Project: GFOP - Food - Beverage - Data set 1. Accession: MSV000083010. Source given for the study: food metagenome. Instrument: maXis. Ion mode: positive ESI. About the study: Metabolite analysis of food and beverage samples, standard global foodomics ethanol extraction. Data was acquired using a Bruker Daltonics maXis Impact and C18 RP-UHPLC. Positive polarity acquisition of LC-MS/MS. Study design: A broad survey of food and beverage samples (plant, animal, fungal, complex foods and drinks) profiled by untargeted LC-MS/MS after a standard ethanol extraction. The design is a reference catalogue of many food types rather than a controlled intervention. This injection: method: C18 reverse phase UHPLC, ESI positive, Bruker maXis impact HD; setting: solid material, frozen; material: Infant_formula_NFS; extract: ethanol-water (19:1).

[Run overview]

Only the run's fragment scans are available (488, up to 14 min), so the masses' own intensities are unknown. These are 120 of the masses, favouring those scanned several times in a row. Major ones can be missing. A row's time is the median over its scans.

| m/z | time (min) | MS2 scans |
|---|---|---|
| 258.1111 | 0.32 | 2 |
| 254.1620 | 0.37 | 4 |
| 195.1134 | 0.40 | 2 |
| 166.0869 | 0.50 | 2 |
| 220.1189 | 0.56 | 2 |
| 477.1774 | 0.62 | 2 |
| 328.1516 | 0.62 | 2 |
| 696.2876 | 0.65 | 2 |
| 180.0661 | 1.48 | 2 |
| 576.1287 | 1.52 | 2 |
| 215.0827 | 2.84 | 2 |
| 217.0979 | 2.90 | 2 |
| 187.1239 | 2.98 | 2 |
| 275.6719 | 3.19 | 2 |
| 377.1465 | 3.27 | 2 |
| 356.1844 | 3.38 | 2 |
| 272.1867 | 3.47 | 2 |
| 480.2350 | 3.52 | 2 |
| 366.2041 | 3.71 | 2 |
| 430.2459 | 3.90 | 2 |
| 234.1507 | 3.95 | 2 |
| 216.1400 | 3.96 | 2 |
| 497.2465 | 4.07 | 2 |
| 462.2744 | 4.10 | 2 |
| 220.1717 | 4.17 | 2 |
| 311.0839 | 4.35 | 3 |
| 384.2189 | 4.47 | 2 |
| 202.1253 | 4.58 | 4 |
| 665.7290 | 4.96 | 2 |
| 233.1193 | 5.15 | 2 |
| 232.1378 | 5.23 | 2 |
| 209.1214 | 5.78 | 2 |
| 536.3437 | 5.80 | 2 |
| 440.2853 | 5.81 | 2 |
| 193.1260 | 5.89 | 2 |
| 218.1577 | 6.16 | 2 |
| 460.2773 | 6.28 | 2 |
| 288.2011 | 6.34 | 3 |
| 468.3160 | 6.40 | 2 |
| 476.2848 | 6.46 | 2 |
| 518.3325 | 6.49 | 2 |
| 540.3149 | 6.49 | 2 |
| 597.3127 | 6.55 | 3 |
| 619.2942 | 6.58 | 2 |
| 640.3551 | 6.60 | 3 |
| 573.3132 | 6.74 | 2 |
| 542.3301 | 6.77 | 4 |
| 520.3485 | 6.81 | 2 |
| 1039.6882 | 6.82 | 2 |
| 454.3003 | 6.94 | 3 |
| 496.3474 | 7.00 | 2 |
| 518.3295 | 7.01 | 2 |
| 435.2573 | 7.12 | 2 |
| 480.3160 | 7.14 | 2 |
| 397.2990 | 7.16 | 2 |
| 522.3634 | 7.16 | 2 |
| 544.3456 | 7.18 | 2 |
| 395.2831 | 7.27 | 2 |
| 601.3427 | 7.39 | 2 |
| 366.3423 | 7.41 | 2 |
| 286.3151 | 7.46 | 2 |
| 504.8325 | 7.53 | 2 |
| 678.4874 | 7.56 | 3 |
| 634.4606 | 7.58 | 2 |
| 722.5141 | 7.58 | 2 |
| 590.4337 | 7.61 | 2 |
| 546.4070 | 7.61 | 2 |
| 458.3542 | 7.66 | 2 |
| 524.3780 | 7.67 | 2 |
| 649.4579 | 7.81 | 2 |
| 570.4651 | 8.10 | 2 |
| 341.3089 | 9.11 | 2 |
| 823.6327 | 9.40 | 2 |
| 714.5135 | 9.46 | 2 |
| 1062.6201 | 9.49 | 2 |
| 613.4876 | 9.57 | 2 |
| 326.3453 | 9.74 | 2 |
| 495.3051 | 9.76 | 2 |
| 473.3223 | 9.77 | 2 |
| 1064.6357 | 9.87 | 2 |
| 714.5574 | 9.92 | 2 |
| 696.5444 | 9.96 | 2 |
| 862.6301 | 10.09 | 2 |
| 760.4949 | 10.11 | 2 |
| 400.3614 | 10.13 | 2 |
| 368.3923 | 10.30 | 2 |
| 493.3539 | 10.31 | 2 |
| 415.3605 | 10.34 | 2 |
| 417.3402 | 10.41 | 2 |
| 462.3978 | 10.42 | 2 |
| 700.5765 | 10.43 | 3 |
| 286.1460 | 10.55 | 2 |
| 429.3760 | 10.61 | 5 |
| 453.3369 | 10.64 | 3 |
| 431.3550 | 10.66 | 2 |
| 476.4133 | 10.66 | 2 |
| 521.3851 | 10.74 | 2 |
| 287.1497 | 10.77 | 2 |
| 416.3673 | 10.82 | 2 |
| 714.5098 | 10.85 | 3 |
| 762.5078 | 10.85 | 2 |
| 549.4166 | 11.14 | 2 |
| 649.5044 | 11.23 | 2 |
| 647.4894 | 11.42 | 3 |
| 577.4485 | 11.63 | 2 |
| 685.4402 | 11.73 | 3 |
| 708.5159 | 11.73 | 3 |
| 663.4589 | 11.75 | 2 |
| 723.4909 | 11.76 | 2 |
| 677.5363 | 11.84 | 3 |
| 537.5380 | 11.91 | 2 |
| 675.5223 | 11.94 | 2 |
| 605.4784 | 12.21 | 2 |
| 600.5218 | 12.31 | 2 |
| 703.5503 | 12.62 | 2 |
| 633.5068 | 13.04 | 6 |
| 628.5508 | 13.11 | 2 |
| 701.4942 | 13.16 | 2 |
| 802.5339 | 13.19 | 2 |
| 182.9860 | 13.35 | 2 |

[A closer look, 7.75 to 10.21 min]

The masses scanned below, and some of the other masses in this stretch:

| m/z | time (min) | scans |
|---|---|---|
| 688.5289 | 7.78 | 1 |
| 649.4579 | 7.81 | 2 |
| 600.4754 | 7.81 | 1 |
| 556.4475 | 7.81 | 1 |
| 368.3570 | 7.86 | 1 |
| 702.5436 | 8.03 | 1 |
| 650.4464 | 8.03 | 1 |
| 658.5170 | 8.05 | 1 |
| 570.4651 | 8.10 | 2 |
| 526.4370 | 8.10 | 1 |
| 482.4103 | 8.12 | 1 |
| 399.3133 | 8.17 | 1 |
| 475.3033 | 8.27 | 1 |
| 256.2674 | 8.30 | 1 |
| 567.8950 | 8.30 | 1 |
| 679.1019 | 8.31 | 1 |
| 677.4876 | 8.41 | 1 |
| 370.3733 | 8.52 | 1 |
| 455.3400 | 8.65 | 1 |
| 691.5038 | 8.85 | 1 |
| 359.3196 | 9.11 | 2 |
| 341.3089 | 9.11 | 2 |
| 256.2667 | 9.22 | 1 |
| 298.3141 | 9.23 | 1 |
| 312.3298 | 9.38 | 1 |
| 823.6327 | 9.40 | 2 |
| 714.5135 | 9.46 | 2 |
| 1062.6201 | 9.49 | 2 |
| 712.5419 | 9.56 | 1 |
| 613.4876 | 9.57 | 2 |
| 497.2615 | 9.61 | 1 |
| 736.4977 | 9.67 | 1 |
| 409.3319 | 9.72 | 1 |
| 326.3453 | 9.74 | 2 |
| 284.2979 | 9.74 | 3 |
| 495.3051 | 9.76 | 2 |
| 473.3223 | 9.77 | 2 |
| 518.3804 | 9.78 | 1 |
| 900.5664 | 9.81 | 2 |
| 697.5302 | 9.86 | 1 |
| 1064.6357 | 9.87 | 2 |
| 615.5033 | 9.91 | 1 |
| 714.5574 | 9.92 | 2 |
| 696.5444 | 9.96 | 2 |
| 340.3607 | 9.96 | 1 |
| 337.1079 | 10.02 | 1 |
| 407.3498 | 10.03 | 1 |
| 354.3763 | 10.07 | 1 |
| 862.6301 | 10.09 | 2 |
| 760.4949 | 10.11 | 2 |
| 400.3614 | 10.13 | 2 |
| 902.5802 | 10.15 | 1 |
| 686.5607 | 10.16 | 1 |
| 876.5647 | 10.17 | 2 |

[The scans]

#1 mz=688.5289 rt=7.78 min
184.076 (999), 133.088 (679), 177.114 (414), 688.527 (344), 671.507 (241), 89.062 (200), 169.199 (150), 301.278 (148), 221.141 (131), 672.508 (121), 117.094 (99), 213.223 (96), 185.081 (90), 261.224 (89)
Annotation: Level 3: PC O-30:2 | C38H74NO7P | [M+H]+.
Annotated peaks:
688.527: precursor
671.507: C38H72O7P+ loss of NH3
261.224: C18H29O+
213.223: C14H29O+

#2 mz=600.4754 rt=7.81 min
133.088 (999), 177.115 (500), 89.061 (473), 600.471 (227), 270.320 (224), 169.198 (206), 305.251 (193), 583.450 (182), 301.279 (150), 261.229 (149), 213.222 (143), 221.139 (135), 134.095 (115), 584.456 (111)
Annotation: Best ion formula, uncertain: C30H66NO10+. This scan alone may not settle the call.
Annotated peaks:
600.471: precursor
583.450: C30H63O10+ loss of NH3
305.251: C20H33O2+
270.320: C18H40N+
221.139: C10H21O5+
213.222: C14H29O+
177.115: C8H17O4+
133.088: C6H13O3+
89.061: C4H9O2+

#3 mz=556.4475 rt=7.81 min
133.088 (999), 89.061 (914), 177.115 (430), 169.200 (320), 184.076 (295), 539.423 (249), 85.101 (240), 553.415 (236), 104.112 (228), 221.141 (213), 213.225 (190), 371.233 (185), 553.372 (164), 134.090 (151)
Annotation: The ion is C28H62NO9+.
Annotated peaks:
539.423: C28H59O9+ loss of NH3
371.233: C16H35O9+ loss of C12H27N
221.141: C10H21O5+
213.225: C14H29O+
133.088: C6H13O3+
89.061: C4H9O2+
85.101: C6H13+

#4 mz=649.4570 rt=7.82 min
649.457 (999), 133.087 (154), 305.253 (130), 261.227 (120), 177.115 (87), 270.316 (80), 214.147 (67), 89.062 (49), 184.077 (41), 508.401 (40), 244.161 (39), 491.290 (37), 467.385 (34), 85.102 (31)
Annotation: The ion is C32H66NaO11+. This ion alone may not settle the call.

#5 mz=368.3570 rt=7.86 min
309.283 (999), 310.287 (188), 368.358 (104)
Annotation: C23H46NO2+; most likely C23H46NO2 as [M]+. No structure assigned.
Annotated peaks:
368.358: precursor
309.283: C20H37O2+ loss of C3H9N

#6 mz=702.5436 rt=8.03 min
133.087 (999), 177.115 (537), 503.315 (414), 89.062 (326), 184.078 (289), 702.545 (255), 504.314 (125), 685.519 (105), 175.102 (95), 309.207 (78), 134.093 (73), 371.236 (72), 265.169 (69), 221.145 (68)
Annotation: Best ion formula, uncertain: C35H76NO12+.
Annotated peaks:
702.545: precursor
685.519: C35H73O12+ loss of NH3
503.315: C22H47O12+ loss of C13H29N
309.207: C18H29O4+
184.078: C12H10NO+
177.115: C8H17O4+
133.087: C6H13O3+
89.062: C4H9O2+

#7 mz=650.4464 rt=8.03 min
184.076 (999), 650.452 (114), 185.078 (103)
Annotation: Likely the lipid PC 25:1;O (C33H64NO9P, [M+H]+).

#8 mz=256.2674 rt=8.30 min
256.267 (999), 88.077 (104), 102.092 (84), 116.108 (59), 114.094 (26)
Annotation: [M+H]+ of C16H33NO; a weak lead is Palmitamide, CCCCCCCCCCCCCCCC(N)=O or something close to it.
Ranked candidates for C16H33NO [M+H]+:
0.49 Palmitamide, CCCCCCCCCCCCCCCC(N)=O
0.05 N-methylpentadecanamide, CCCCCCCCCCCCCCC(=O)NC
0.46 none of these
Annotated peaks:
256.267: precursor
116.108: C6H14NO+ loss of C10H20
102.092: C5H12NO+ loss of C11H22
88.077: C4H10NO+ loss of C12H24

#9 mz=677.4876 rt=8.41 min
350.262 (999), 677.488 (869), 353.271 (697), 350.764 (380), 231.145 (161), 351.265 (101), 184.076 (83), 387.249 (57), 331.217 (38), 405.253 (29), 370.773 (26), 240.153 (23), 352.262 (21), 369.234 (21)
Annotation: C34H70NaO11+; most likely C34H70O11 as [M+Na]+. No structure assigned. Class: Organooxygen compounds. This ion alone may not settle the call.

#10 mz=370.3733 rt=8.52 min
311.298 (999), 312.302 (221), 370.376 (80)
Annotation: [M]+ of C23H48NO2; probably Choline stearate, CCCCCCCCCCCCCCCCCC(=O)OCC[N+](C)(C)C or a near isomer.
Annotated peaks:
311.298: C20H39O2+ loss of C3H9N

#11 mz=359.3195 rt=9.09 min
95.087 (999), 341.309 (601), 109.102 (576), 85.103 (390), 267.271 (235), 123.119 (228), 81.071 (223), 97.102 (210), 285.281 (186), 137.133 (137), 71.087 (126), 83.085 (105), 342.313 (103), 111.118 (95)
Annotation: Likely the lipid MG 18:0 (C21H42O4, [M+H]+).
Annotated peaks:
341.309: C21H41O3+ loss of H2O
285.281: C18H37O2+ loss of C3H6O2
267.271: C18H35O+ loss of C3H8O3
137.133: C10H17+
123.119: C9H15+
111.118: C8H15+
109.102: C8H13+
97.102: C7H13+
95.087: C7H11+
85.103: C6H13+
83.085: C6H11+
81.071: C6H9+
71.087: C5H11+

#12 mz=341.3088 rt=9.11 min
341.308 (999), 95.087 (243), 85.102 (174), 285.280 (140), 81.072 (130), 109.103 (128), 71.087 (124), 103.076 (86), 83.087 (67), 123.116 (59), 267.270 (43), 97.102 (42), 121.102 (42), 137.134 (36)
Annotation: Appears at about the same time as scan 11, and the two masses fit one molecule, C21H42O4, as [M+H]+ there and [M+H-H2O]+ here. Likely the lipid MG 18:0 (C21H42O4, [M+H-H2O]+).
Annotated peaks:
341.308: precursor
285.280: C18H37O2+ loss of C3H4O
267.270: C18H35O+ loss of C3H6O2
137.134: C10H17+
123.116: C9H15+
121.102: C9H13+
109.103: C8H13+
103.076: C5H11O2+
97.102: C7H13+
95.087: C7H11+
85.102: C6H13+
83.087: C6H11+
81.072: C6H9+
71.087: C5H11+

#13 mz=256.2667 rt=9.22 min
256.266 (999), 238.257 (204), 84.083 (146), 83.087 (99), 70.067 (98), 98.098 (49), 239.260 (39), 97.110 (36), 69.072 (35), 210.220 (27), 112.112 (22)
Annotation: C16H34NO+; most likely C16H33NO as [M+H]+. No structure assigned.
Annotated peaks:
256.266: precursor
112.112: C7H14N+ loss of C9H20O
98.098: C6H12N+ loss of C10H22O
84.083: C5H10N+ loss of C11H24O
83.087: C6H11+ loss of C10H23NO
70.067: C4H8N+ loss of C12H26O
69.072: C5H9+ loss of C11H25NO

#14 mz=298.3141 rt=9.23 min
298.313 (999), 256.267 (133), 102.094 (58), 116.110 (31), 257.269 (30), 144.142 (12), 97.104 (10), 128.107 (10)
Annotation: C19H40NO+; most likely C19H39NO as [M+H]+. No structure assigned.
Ranked candidates for C19H39NO [M+H]+:
0.15 Hexadecanoic acid propylamide, CCCCCCCCCCCCCCCC(=O)NCCC
0.09 Palmitoylisopropylamide, CCCCCCCCCCCCCCCC(=O)NC(C)C
0.76 none of these
Annotated peaks:
298.313: precursor
256.267: C16H34NO+ loss of C3H6
128.107: C7H14NO+ loss of C12H26
102.094: C5H12NO+ loss of C14H28

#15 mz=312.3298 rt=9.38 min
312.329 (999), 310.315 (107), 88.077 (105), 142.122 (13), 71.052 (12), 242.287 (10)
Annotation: C20H42NO+; most likely C20H41NO as [M+H]+. No structure assigned.

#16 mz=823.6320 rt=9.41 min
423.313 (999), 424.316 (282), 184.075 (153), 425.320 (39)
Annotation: Best ion formula, uncertain: C46H88NaO10+.

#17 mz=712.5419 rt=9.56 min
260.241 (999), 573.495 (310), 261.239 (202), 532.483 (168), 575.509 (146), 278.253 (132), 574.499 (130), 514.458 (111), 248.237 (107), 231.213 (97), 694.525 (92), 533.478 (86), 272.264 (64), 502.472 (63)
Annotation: A weak lead: HexCer 34:3;O3, C40H73NO9, [M+H]+.
Annotated peaks:
694.525: C40H72NO8+ loss of H2O
575.509: C37H67O4+ loss of C3H7NO5
573.495: C37H65O4+ loss of C3H9NO5
278.253: C18H32NO+
260.241: C18H30N+
248.237: C17H30N+
231.213: C17H27+

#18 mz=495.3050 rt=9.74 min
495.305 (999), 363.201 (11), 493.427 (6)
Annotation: Likely Cc1ccc(-c2ccc3c(c2)C=C(C(=O)Nc2ccc(C[N+](C)(C)C4CCOCC4)cc2)CCC3)cc1 (C33H39N2O2, [M]+). This scan alone may not settle the call.
Ranked candidates for C33H39N2O2 [M]+:
0.72 Cc1ccc(-c2ccc3c(c2)C=C(C(=O)Nc2ccc(C[N+](C)(C)C4CCOCC4)cc2)CCC3)cc1
0.28 none of these

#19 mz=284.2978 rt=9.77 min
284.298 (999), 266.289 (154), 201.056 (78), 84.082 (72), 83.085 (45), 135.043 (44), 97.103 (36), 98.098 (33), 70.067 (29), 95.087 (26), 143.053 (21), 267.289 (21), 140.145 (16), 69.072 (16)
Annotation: C18H38NO+; most likely C18H37NO as [M+H]+. No structure assigned.

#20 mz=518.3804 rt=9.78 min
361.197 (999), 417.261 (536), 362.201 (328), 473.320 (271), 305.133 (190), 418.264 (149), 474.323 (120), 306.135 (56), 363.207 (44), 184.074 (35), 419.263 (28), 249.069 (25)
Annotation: Neutral losses: C2H7N to 473.320. Formula candidates: C38H48N+ 0.28. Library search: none.

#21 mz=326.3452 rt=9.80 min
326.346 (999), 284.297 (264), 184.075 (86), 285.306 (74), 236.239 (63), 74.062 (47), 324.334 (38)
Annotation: Neutral losses: C3H6 to 284.297. Low-mass fragments fit 74.062 C3H8NO+. No formula scored well. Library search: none.

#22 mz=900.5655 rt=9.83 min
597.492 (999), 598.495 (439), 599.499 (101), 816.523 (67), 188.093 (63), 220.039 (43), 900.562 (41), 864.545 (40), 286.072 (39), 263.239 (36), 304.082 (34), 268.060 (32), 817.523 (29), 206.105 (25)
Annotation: C47H83NO13P+; most likely C47H82NO13P as [M+H]+. No structure assigned.
Annotated peaks:
900.562: precursor
864.545: C47H79NO11P+ loss of 2 H2O
188.093: C8H14NO4+

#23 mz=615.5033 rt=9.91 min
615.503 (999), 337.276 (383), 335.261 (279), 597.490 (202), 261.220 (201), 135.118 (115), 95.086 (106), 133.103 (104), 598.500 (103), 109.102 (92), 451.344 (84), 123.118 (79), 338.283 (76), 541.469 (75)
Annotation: C39H67O5+; most likely C39H66O5 as [M+H]+. No structure assigned. Class: Glycerolipids.
Annotated peaks:
615.503: precursor
597.490: C39H65O4+ loss of H2O
541.469: C36H61O3+ loss of C3H6O2
451.344: C27H47O5+ loss of C12H20
337.276: C21H37O3+
335.261: C21H35O3+
261.220: C18H29O+
135.118: C10H15+
133.103: C10H13+
123.118: C9H15+
109.102: C8H13+
95.086: C7H11+

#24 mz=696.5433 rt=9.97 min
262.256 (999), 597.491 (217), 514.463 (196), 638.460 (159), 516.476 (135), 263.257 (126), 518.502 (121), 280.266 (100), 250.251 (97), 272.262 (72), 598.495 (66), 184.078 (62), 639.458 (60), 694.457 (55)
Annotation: A weak lead: HexCer 34:3;O2, C40H73NO8, [M+H]+.
Annotated peaks:
638.460: C36H64NO8+ loss of C4H10
597.491: C39H65O4+
518.502: C34H64NO2+ loss of C6H10O6
516.476: C34H62NO2+ loss of C6H12O6
514.463: C34H60NO2+ loss of C6H14O6
280.266: C18H34NO+
272.262: C16H34NO2+
262.256: C18H32N+
184.078: C12H10NO+

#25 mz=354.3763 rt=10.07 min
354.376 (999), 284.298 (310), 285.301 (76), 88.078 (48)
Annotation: C23H48NO+; most likely C23H47NO as [M+H]+. No structure assigned. Class: Fatty Acyls.
Annotated peaks:
354.376: precursor
284.298: C18H38NO+ loss of C5H10

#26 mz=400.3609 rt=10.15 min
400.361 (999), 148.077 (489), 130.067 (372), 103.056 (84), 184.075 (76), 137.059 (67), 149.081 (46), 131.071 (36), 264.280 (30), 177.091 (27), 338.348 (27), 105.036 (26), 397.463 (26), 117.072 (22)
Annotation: Formula candidates: C27H46NO+ 0.78. The first would be C27H45NO as [M+H]+. Under C27H46NO+: peaks explained: 148.077 C9H10NO+, 130.067 C9H8N+, 117.072 C9H9+, 105.036 C7H5O+, 103.056 C8H7+. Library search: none.

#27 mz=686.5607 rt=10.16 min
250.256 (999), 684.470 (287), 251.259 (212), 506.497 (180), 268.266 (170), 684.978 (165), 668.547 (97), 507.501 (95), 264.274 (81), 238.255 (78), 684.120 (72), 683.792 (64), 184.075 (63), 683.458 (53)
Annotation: A weak lead: HexCer 33:1;O2, C39H75NO8, [M+H]+.
Annotated peaks:
668.547: C39H74NO7+ loss of H2O
507.501: C37H63+
506.497: C33H64NO2+ loss of C6H12O6
268.266: C17H34NO+
250.256: C17H32N+
238.255: C16H32N+

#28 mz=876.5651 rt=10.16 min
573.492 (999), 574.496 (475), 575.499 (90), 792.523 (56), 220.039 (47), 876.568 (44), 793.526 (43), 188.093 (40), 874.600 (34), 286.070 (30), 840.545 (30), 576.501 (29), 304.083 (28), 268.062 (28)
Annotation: Best ion formula, uncertain: C45H83NO13P+. This ion alone may not settle the call.
Annotated peaks:
876.568: precursor
793.526: C41H78O12P+ loss of C4H5NO
573.492: C37H65O4+
188.093: C8H14NO4+

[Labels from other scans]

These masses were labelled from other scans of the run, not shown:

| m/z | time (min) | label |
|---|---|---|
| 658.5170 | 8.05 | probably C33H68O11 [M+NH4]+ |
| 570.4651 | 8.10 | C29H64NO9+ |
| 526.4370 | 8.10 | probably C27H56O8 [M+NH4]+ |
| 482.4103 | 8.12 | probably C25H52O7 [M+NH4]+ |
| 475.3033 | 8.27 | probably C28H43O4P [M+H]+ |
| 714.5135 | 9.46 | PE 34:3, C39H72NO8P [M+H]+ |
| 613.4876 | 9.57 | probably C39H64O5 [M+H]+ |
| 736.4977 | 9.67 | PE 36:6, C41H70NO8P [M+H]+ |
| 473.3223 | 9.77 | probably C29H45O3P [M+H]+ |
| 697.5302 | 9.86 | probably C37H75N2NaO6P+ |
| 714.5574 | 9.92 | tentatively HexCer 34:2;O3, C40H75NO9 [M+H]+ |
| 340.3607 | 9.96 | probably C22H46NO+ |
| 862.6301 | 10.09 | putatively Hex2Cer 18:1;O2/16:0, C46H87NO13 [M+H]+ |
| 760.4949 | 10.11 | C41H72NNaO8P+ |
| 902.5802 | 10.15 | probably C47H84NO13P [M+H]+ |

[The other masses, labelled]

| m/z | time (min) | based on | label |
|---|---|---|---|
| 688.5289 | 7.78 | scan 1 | PC O-30:2, C38H74NO7P [M+H]+ |
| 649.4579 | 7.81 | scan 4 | probably C32H66NaO11+ |
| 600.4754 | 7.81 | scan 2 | tentatively C30H66NO10+ |
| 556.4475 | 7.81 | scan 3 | C28H62NO9+ |
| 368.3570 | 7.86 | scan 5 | probably C23H46NO2 [M]+ |
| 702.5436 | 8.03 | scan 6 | tentatively C35H76NO12+ |
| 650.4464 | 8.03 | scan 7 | likely PC 25:1;O, C33H64NO9P [M+H]+ |
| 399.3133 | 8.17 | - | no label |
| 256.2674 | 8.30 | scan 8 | tentatively Palmitamide or an isomer, C16H33NO [M+H]+, usually a lab contaminant |
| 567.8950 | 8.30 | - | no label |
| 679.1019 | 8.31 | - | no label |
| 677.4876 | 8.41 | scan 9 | probably C34H70O11 [M+Na]+ |
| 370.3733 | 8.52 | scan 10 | likely Choline stearate or an isomer, C23H48NO2 [M]+ |
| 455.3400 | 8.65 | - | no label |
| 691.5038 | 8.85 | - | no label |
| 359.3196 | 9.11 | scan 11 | likely MG 18:0, C21H42O4 [M+H]+ |
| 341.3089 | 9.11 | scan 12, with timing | probably [M+H-H2O]+ of the molecule that gives 359.3196 (likely MG 18:0) |
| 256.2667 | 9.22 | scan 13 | probably C16H33NO [M+H]+ |
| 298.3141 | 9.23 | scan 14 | probably C19H39NO [M+H]+ |
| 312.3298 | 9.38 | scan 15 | probably C20H41NO [M+H]+ |
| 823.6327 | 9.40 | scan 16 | tentatively C46H88NaO10+ |
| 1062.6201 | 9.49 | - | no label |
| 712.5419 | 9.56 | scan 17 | tentatively HexCer 34:3;O3, C40H73NO9 [M+H]+ |
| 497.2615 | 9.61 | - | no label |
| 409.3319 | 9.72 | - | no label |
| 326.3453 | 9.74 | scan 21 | no label |
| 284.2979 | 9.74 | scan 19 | probably C18H37NO [M+H]+ |
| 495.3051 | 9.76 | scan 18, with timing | likely Cc1ccc(-c2ccc3c(c2)C=C(C(=O)Nc2ccc(C[N+](C)(C)C4CCOCC4)cc2)CCC3)cc1, C33H39N2O2 [M]+, though it may just be [M+Na]+ of the molecule that gives 473.3223 (C29H45O3P) |
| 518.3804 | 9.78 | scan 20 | no label |
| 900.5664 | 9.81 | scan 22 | probably C47H82NO13P [M+H]+ |
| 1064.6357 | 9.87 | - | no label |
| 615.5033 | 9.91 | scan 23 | probably C39H66O5 [M+H]+ |
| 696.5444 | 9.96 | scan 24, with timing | tentatively HexCer 34:3;O2, C40H73NO8 [M+H]+, though it may just be [M+H-H2O]+ of the molecule that gives 714.5574 (tentatively HexCer 34:2;O3) |
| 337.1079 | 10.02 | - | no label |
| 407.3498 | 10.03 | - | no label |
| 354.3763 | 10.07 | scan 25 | probably C23H47NO [M+H]+ |
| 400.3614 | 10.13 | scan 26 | no label |
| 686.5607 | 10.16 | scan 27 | tentatively HexCer 33:1;O2, C39H75NO8 [M+H]+ |
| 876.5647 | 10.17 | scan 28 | tentatively C45H83NO13P+ |

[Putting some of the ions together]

- At 9.11 min, 2 masses probably come from one molecule, likely MG 18:0 (C21H42O4): 359.3196 [M+H]+ and 341.3089 [M+H-H2O]+.